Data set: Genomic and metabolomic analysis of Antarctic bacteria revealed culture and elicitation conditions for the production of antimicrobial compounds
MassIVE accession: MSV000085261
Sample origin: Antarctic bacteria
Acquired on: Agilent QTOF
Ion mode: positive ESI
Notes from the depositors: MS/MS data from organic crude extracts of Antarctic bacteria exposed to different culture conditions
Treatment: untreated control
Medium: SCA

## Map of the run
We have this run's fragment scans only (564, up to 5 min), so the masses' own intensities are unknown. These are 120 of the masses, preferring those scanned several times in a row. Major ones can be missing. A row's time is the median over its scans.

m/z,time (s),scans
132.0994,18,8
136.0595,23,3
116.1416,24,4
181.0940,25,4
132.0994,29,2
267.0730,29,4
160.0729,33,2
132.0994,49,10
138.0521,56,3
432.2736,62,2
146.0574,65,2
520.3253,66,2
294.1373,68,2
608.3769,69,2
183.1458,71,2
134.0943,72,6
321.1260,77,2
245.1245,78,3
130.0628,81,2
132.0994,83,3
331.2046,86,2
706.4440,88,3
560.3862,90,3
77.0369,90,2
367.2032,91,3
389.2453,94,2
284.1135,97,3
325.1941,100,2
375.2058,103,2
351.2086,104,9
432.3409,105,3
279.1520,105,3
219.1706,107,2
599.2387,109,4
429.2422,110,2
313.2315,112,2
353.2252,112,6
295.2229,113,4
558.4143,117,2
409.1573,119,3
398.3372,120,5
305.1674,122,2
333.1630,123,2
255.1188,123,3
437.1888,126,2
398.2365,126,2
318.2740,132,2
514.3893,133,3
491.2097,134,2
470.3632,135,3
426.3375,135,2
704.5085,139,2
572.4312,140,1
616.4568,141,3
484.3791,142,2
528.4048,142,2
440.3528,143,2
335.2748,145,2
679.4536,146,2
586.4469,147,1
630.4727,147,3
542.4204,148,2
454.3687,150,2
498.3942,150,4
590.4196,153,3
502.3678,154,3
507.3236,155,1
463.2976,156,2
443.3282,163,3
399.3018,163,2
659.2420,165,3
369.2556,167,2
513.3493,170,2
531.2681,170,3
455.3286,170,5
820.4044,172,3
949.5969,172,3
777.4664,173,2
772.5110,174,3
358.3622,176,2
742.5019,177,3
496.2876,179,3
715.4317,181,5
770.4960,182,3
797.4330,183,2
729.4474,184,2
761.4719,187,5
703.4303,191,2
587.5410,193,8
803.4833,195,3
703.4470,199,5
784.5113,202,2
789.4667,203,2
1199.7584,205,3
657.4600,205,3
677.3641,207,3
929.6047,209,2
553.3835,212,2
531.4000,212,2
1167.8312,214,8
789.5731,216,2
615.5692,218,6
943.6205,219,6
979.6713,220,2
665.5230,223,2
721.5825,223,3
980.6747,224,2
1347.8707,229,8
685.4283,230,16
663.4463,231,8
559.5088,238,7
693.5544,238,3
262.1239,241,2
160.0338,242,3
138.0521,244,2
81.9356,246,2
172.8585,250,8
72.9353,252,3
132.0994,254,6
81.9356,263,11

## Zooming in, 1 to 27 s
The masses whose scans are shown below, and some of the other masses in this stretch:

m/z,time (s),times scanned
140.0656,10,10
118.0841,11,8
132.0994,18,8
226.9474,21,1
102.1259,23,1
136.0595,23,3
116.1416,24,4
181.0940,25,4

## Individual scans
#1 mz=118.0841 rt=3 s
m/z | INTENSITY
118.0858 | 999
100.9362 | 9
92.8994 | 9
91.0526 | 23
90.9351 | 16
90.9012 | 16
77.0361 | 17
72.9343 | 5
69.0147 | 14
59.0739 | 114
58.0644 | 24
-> Ion formula C5H12NO2+; adduct and structure open.
Peak formulas, by exact mass:
- 58.0644 C3H8N+ loss of C2H4O2
- 118.0858 precursor

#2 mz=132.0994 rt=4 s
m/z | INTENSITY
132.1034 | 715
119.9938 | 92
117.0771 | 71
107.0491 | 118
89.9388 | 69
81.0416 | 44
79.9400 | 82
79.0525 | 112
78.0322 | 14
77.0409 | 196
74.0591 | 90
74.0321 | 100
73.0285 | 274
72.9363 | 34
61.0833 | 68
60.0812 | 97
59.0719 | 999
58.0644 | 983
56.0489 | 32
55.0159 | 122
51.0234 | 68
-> Low-mass fragments fit 74.0591 C3H8NO+, 60.0812 C3H10N+, 58.0644 C3H8N+.

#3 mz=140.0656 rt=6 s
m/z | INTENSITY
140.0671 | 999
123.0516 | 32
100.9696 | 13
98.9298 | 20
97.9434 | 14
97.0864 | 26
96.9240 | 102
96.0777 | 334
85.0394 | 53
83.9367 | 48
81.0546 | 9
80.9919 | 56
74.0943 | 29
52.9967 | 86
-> Neutral losses: C3H9N to 80.9919.

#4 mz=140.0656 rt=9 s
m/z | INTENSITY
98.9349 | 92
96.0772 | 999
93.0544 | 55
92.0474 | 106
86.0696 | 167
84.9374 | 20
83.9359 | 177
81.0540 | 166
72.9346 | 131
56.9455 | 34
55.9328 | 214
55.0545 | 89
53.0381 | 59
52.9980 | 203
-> Low-mass fragments fit 86.0696 C3H8N3+.

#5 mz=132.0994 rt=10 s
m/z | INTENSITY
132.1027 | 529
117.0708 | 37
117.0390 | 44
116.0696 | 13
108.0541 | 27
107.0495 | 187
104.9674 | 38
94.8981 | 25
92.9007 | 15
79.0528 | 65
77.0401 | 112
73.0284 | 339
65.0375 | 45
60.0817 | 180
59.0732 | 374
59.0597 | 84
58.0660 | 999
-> Low-mass fragments fit 59.0597 C2H7N2+.

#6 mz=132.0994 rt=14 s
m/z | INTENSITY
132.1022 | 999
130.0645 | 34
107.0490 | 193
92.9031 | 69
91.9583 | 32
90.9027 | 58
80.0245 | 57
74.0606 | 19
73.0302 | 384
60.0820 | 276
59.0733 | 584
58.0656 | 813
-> Low-mass fragments fit 58.0656 C3H8N+.

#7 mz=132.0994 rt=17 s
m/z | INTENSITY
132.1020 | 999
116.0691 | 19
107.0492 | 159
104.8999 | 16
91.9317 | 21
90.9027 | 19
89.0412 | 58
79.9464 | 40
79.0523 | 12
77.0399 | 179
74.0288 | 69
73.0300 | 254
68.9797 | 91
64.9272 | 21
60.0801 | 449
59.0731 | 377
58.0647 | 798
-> Low-mass fragments fit 60.0801 C3H10N+, 58.0647 C3H8N+.

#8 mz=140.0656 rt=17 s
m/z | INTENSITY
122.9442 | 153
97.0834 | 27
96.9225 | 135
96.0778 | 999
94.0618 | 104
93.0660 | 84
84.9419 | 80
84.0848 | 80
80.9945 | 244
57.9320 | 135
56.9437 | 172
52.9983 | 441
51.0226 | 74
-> Best ion formula, uncertain: C5H11NNaO2+.
Peak formulas, by exact mass:
- 51.0226 C4H3+
- 52.9983 CH2NaO+ loss of C4H9NO
- 80.9945 C2H2NaO2+ loss of C3H9N
- 94.0618 C4H9NNa+ loss of CH2O2
- 96.0778 C4H11NNa+ loss of CO2
Possible structures for C5H11NO2 [M+Na]+ (probability):
- VALINE, CC(C)C(N)C(=O)O: 13%
- Isovaline, CCC(C)(N)C(=O)O: 3%
- other: 84%

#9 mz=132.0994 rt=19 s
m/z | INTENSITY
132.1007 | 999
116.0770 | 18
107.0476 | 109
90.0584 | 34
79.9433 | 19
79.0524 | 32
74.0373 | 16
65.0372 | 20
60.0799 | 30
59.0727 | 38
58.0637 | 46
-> Ion C6H14NO2+, likely [M+H]+ of C6H13NO2; structure open.
Peak formulas, by exact mass:
- 58.0637 C3H8N+ loss of C3H6O2
- 60.0799 C3H10N+ loss of C3H4O2
- 65.0372 C5H5+
- 79.0524 C6H7+ loss of 2 H2O + NH3
- 132.1007 precursor

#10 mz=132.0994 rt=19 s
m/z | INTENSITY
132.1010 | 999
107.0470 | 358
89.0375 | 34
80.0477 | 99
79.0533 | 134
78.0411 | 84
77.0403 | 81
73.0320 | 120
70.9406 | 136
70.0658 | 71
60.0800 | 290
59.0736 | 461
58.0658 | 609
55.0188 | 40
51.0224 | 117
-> Low-mass fragments fit 60.0800 C3H10N+, 58.0658 C3H8N+.

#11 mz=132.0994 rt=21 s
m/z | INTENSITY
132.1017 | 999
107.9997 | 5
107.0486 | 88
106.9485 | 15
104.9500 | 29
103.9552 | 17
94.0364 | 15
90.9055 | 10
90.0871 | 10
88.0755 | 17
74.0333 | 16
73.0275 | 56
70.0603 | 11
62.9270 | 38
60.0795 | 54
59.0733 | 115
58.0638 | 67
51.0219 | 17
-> Ion C6H14NO2+, likely [M+H]+ of C6H13NO2; structure open.
Peak formulas, by exact mass:
- 51.0219 C4H3+
- 58.0638 C3H8N+ loss of C3H6O2
- 73.0275 C3H5O2+ loss of C3H9N
- 88.0755 C4H10NO+ loss of C2H4O
- 132.1017 precursor

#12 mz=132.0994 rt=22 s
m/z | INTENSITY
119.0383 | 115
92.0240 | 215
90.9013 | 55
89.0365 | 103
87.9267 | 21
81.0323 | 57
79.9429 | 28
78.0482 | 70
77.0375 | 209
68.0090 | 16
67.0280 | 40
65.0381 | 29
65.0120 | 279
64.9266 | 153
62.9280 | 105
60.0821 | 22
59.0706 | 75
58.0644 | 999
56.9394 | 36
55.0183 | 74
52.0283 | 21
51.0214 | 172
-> Low-mass fragments fit 58.0644 C3H8N+.

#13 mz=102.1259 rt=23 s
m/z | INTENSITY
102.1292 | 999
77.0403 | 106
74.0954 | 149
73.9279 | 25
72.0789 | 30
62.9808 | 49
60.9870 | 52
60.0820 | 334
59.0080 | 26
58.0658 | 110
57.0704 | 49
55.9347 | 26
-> Neutral losses: C2H4 to 74.0954. Low-mass fragments fit 74.0954 C4H12N+.

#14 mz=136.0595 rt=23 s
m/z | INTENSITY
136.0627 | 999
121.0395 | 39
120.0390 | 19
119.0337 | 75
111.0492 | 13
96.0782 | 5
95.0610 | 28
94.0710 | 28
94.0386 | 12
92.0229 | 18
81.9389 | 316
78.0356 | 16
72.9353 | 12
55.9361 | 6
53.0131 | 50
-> Neutral losses: NH3 to 119.0337. Low-mass fragments fit 53.0131 C2HN2+.

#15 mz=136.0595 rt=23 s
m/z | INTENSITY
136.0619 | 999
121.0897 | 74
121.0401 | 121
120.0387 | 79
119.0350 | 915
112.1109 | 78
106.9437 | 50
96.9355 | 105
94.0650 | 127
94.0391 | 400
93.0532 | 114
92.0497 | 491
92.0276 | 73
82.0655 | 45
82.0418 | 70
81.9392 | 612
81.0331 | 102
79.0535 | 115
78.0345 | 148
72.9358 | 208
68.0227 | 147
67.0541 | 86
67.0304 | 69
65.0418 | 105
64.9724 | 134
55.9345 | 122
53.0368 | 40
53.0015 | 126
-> Low-mass fragments fit 68.0227 C2H2N3+, 67.0541 C5H7+, 67.0304 C3H3N2+.

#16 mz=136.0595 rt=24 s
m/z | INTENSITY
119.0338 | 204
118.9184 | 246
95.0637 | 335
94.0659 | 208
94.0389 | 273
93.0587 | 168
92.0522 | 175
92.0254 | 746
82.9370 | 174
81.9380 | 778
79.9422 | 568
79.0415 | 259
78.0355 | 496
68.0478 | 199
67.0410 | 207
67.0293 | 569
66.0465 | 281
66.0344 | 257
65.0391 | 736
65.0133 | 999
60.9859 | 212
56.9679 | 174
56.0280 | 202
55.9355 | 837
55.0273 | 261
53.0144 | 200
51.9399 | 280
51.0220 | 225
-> Best ion formula, uncertain: C4H10NO4+. A better scan would help confirm this. Much of the strong signal is not assigned to this ion.

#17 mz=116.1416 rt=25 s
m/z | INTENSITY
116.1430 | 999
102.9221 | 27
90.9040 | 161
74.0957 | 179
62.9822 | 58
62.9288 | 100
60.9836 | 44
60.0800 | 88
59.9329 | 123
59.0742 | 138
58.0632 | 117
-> Neutral losses: C3H6 to 74.0957, C4H8 to 60.0800. Low-mass fragments fit 74.0957 C4H12N+, 60.0800 C3H10N+.

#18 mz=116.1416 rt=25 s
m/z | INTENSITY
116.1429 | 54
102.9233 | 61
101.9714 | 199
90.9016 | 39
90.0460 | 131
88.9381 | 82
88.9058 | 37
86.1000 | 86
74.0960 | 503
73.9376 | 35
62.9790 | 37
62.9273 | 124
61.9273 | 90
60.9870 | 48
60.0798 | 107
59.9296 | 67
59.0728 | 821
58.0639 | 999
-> Neutral losses: C4H8 to 60.0798. Low-mass fragments fit 74.0960 C4H12N+, 60.0798 C3H10N+, 58.0639 C3H8N+.

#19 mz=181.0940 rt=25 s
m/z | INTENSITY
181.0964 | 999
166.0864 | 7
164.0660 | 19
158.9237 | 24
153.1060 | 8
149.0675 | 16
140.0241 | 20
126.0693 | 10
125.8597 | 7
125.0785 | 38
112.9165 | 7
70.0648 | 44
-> Neutral losses: CH4O to 149.0675. Low-mass fragments fit 70.0648 C4H8N+. Often a marker: 70.0648 (proline immonium); isomers are possible.

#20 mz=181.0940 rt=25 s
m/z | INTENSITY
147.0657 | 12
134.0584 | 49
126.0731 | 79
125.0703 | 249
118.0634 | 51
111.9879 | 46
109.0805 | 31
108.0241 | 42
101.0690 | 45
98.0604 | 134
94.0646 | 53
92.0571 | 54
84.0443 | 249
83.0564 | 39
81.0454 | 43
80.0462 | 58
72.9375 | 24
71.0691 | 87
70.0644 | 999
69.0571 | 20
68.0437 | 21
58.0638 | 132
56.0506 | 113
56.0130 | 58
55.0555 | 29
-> Best ion formula, uncertain: C9H13N2O2+.
Peak formulas, by exact mass:
- 56.0130 C2H2NO+
- 56.0506 C3H6N+
- 58.0638 C3H8N+
- 70.0644 C4H8N+
- 81.0454 C4H5N2+
- 84.0443 C4H6NO+ loss of C5H7NO
- 94.0646 C6H8N+ loss of C3H5NO2
- 98.0604 C5H8NO+ loss of C4H5NO
- 101.0690 C4H9N2O+ loss of C5H4O
- 118.0634 C8H8N+ loss of CH5NO2
- 125.0703 C6H9N2O+ loss of C3H4O
- 134.0584 C8H8NO+ loss of CH5NO

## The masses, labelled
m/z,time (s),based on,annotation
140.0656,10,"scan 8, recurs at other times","tentatively C5H11NNaO2+ (perhaps background, or a peak's tail)"
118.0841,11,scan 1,C5H12NO2+
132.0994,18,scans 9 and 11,probably C6H13NO2 [M+H]+
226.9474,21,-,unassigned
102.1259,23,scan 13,unassigned
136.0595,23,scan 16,tentatively C4H10NO4+ (the spectrum may be mixed)
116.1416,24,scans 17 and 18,unassigned
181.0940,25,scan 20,tentatively C9H13N2O2+